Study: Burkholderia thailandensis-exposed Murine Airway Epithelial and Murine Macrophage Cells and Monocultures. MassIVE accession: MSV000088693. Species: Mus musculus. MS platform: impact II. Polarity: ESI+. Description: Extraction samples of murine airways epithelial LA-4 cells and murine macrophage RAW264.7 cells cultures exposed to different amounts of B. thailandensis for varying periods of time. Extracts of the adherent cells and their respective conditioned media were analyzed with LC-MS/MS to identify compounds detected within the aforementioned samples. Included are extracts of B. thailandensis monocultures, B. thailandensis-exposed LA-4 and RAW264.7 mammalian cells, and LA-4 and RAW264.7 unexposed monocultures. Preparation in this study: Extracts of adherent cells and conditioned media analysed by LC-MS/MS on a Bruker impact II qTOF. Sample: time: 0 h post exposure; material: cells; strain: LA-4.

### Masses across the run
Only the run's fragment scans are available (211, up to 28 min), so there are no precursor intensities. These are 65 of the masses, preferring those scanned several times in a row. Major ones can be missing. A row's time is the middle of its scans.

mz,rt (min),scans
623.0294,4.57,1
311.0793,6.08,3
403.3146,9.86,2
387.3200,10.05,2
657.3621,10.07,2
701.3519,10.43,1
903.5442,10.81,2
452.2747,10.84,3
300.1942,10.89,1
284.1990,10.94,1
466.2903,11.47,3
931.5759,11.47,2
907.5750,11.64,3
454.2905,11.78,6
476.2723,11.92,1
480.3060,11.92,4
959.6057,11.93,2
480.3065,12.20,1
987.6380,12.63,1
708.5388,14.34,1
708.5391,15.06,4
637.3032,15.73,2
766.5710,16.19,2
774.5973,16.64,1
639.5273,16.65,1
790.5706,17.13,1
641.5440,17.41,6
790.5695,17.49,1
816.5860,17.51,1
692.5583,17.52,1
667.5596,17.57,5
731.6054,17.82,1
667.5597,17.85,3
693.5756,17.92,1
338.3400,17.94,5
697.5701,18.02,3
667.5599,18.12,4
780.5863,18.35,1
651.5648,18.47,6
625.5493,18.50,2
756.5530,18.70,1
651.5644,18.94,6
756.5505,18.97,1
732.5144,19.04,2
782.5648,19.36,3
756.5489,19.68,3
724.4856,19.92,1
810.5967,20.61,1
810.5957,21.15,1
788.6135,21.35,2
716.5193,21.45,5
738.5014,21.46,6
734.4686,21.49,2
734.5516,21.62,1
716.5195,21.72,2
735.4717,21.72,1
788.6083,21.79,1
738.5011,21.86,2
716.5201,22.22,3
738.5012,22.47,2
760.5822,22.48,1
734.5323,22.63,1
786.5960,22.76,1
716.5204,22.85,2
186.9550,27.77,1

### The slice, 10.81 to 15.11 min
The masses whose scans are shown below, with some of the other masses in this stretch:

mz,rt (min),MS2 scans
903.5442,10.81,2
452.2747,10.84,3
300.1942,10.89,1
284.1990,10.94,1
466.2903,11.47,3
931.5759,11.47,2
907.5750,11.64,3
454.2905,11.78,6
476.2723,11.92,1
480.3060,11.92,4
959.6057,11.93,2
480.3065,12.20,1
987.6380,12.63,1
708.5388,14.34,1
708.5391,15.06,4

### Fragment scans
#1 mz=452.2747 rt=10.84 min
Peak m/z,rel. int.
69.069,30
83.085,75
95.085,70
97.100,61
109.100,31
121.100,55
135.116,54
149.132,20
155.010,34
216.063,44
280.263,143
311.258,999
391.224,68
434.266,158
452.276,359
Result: lysophosphatidylethanolamine; LPE 16:1; C21H42NO7P; [M+H]+.
Peaks:
- 83.085 C6H11+
- 95.085 C7H11+
- 97.100 C7H13+
- 121.100 C9H13+
- 135.116 C10H15+
- 280.263 C18H34NO+
- 311.258 C19H35O3+
- 391.224 C19H36O6P+
- 434.266 C21H41NO6P+
- 452.276 C21H43NO7P+ precursor

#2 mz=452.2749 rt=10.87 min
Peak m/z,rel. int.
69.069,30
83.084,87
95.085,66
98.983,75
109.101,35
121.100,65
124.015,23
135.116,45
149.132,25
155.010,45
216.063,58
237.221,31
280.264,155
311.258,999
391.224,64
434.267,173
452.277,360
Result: lysophosphatidylethanolamine; LPE 16:1; C21H42NO7P; [M+H]+.
Peaks:
- 83.084 C6H11+
- 95.085 C7H11+
- 98.983 H4O4P+
- 121.100 C9H13+
- 135.116 C10H15+
- 155.010 C3H8O5P+
- 311.258 C19H35O3+
- 391.224 C19H36O6P+
- 452.277 C21H43NO7P+ precursor

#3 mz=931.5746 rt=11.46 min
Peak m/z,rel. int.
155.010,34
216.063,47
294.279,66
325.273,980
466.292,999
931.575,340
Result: Best ion formula, uncertain: C44H89N2O14P2+. Class: Glycerophospholipids.
Peaks:
- 294.279 C19H36NO+
- 931.575 C44H89N2O14P2+ precursor

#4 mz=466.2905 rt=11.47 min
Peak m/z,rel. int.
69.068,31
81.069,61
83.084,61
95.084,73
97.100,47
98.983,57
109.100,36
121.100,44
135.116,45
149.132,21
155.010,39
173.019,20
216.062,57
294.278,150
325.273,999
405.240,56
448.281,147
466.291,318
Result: Fragments are those of a lysophosphatidylethanolamine. Mass fits LPE 17:1, C22H44NO7P, as [M+H]+.
Peaks:
- 81.069 C6H9+
- 83.084 C6H11+
- 95.084 C7H11+
- 97.100 C7H13+
- 98.983 H4O4P+
- 121.100 C9H13+
- 135.116 C10H15+
- 216.062 C5H15NO6P+
- 294.278 C19H36NO+
- 325.273 C20H37O3+
- 405.240 C20H38O6P+
- 448.281 C22H43NO6P+
- 466.291 C22H45NO7P+ precursor

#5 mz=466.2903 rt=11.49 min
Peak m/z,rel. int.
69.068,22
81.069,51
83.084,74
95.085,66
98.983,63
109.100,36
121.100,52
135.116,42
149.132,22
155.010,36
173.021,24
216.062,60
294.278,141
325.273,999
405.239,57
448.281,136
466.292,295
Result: Lipid: LPE 17:1 (C22H44NO7P, [M+H]+).
Peaks:
- 81.069 C6H9+
- 83.084 C6H11+
- 95.085 C7H11+
- 98.983 H4O4P+
- 121.100 C9H13+
- 135.116 C10H15+
- 294.278 C19H36NO+
- 325.273 C20H37O3+
- 405.239 C20H38O6P+
- 448.281 C22H43NO6P+
- 466.292 C22H45NO7P+ precursor

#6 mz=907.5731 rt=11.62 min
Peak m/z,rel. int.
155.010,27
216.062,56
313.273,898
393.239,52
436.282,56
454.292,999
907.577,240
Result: Composition C42H89N2O14P2+; not identified further.

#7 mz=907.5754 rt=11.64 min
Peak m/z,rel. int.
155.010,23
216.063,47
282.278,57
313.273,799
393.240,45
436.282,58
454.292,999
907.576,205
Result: Composition C42H89N2O14P2+; not identified further. Class: Glycerophospholipids.
Peaks:
- 282.278 C18H36NO+
- 907.576 C42H89N2O14P2+ precursor

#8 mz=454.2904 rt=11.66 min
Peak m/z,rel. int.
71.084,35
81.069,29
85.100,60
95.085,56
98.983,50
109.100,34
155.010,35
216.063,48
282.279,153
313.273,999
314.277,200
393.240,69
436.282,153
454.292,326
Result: Lipid: LPE 16:0 (C21H44NO7P, [M+H]+).
Peaks:
- 85.100 C6H13+
- 95.085 C7H11+
- 98.983 H4O4P+
- 282.279 C18H36NO+
- 313.273 C19H37O3+
- 393.240 C19H38O6P+
- 436.282 C21H43NO6P+
- 454.292 C21H45NO7P+ precursor

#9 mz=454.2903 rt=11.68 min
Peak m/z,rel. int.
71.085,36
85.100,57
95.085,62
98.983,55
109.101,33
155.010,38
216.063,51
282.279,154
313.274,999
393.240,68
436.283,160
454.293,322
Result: lysophosphatidylethanolamine; LPE 16:0; C21H44NO7P; [M+H]+.
Peaks:
- 85.100 C6H13+
- 95.085 C7H11+
- 98.983 H4O4P+
- 282.279 C18H36NO+
- 313.274 C19H37O3+
- 454.293 C21H45NO7P+ precursor

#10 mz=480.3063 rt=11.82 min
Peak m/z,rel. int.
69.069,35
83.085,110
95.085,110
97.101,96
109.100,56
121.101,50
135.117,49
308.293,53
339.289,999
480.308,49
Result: [M+H]+ of LPE 18:1, C23H46NO7P (rule-based lipid annotation).
Peaks:
- 83.085 C6H11+
- 95.085 C7H11+
- 97.101 C7H13+
- 109.100 C8H13+
- 121.101 C9H13+
- 135.117 C10H15+
- 308.293 C20H38NO+
- 339.289 C21H39O3+
- 480.308 C23H47NO7P+ precursor

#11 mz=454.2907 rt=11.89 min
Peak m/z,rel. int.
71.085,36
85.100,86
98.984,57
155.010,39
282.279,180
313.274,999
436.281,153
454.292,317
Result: Lipid: LPE 16:0 (C21H44NO7P, [M+H]+).
Peaks:
- 85.100 C6H13+
- 98.984 H4O4P+
- 313.274 C19H37O3+
- 436.281 C21H43NO6P+
- 454.292 C21H45NO7P+ precursor

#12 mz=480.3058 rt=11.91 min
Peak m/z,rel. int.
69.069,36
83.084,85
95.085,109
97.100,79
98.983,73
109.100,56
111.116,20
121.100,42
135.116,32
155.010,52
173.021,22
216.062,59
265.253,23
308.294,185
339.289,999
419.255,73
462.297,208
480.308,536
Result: Level 3: LPE 18:1 | C23H46NO7P | [M+H]+.
Peaks:
- 83.084 C6H11+
- 95.085 C7H11+
- 97.100 C7H13+
- 98.983 H4O4P+
- 109.100 C8H13+
- 121.100 C9H13+
- 155.010 C3H8O5P+
- 308.294 C20H38NO+
- 339.289 C21H39O3+
- 419.255 C21H40O6P+
- 462.297 C23H45NO6P+
- 480.308 C23H47NO7P+ precursor

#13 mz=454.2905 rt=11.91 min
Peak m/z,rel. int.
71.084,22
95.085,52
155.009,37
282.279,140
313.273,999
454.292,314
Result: Fragments are those of a lysophosphatidylethanolamine. Mass fits LPE 16:0, C21H44NO7P, as [M+H]+.
Peaks:
- 95.085 C7H11+
- 282.279 C18H36NO+
- 313.273 C19H37O3+
- 454.292 C21H45NO7P+ precursor

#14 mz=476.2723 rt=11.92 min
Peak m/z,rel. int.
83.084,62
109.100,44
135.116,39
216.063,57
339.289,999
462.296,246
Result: Composition C21H44NNaO7P+; not identified further. This ion alone may not settle the call.

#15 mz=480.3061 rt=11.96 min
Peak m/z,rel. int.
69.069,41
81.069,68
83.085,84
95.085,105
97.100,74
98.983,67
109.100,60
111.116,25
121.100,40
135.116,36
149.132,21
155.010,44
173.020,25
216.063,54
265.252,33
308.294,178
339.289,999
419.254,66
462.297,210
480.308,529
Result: LPE 18:1, C23H46NO7P, [M+H]+; lysophosphatidylethanolamine by its class-specific fragments.
Peaks:
- 69.069 C5H9+
- 81.069 C6H9+
- 83.085 C6H11+
- 95.085 C7H11+
- 97.100 C7H13+
- 98.983 H4O4P+
- 109.100 C8H13+
- 121.100 C9H13+
- 155.010 C3H8O5P+
- 308.294 C20H38NO+
- 339.289 C21H39O3+
- 419.254 C21H40O6P+
- 462.297 C23H45NO6P+
- 480.308 C23H47NO7P+ precursor

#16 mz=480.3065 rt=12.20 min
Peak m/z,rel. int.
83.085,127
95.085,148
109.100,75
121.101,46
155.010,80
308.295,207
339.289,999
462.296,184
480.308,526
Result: Level 3: LPE 18:1 | C23H46NO7P | [M+H]+.
Peaks:
- 83.085 C6H11+
- 95.085 C7H11+
- 109.100 C8H13+
- 121.101 C9H13+
- 339.289 C21H39O3+
- 462.296 C23H45NO6P+
- 480.308 C23H47NO7P+ precursor

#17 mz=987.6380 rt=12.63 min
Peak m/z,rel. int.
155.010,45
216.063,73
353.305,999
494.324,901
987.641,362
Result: Best ion formula, uncertain: C48H97N2O14P2+.
Peaks:
- 155.010 C3H8O5P+
- 987.641 C48H97N2O14P2+ precursor

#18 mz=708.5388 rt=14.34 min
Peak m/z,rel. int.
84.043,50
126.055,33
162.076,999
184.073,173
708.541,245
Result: Best ion formula, uncertain: C41H74NO8+. Class: Prenol lipids.
Peaks:
- 84.043 C4H6NO+
- 162.076 C6H12NO4+
- 708.541 C41H74NO8+ precursor

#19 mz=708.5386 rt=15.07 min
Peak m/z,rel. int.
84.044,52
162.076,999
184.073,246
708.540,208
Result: Best ion formula, uncertain: C41H74NO8+. Class: Prenol lipids.
Peaks:
- 84.044 C4H6NO+
- 162.076 C6H12NO4+
- 708.540 C41H74NO8+ precursor

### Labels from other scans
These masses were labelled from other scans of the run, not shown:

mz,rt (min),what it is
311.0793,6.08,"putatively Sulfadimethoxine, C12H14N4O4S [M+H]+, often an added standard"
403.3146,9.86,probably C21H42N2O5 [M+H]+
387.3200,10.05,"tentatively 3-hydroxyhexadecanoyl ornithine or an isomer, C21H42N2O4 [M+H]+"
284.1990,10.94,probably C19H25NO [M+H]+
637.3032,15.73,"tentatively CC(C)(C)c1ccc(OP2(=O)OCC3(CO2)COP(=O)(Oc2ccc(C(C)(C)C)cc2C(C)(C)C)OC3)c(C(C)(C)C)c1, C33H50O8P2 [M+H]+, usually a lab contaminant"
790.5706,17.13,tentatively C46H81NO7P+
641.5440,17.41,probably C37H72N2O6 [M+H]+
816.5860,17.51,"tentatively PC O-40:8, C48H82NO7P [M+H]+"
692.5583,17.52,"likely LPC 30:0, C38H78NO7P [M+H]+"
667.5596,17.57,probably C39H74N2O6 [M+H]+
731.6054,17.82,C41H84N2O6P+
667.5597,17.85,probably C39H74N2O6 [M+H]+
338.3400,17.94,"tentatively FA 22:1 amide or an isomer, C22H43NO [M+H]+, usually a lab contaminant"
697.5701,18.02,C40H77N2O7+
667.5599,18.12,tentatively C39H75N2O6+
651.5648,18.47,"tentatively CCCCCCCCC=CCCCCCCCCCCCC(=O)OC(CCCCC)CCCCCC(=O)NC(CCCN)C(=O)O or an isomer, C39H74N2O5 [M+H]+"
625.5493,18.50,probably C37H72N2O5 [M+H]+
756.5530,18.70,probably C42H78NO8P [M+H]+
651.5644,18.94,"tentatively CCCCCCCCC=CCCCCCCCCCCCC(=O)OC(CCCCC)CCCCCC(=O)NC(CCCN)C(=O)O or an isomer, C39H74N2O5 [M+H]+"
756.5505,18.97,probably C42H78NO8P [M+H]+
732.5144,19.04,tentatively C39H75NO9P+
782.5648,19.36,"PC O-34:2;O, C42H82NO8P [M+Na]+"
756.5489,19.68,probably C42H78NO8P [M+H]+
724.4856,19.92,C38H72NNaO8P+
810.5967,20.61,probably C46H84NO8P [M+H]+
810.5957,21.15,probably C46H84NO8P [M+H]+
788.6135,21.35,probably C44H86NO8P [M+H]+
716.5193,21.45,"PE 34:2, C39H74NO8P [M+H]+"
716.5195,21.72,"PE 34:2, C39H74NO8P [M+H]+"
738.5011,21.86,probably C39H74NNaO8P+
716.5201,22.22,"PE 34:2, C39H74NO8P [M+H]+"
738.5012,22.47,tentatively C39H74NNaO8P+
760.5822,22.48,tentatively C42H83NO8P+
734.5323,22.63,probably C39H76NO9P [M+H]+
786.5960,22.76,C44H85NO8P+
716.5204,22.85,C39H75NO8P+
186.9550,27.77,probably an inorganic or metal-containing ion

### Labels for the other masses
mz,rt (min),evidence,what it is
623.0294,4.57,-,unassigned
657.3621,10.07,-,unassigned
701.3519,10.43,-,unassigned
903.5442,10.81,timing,probably [2M+H]+ of the molecule that gives 452.2747 (LPE 16:1)
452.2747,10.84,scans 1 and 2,"LPE 16:1, C21H42NO7P [M+H]+"
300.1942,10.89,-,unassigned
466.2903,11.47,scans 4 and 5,"LPE 17:1, C22H44NO7P [M+H]+"
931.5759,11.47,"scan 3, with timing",probably [2M+H]+ of the molecule that gives 466.2903 (LPE 17:1)
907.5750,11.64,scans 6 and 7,C42H89N2O14P2+
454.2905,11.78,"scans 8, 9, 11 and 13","LPE 16:0, C21H44NO7P [M+H]+"
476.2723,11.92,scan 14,probably C21H44NNaO7P+
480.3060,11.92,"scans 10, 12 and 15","LPE 18:1, C23H46NO7P [M+H]+"
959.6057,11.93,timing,probably [2M+H]+ of the molecule that gives 480.3060 (LPE 18:1)
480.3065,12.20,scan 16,"LPE 18:1, C23H46NO7P [M+H]+"
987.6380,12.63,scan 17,tentatively C48H97N2O14P2+
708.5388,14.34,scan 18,tentatively C41H74NO8+
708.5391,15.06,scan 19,tentatively C41H74NO8+
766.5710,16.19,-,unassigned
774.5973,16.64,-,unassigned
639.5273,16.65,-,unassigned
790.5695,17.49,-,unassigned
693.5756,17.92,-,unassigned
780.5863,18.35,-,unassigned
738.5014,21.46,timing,probably [M+Na]+ of the molecule that gives 716.5193 (PE 34:2)
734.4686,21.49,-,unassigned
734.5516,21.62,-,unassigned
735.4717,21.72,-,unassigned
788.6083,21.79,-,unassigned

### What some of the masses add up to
- At 10.84 min, 2 masses probably come from one molecule, LPE 16:1 (C21H42NO7P): 452.2747 [M+H]+ and 903.5442 [2M+H]+.
- At 11.47 min, 2 masses probably come from one molecule, LPE 17:1 (C22H44NO7P): 466.2903 [M+H]+ and 931.5759 [2M+H]+.
- At 11.92 min, 2 masses probably come from one molecule, LPE 18:1 (C23H46NO7P): 480.3060 [M+H]+ and 959.6057 [2M+H]+.
- At 21.45 min, 2 masses probably come from one molecule, PE 34:2 (C39H74NO8P): 716.5193 [M+H]+ and 738.5014 [M+Na]+.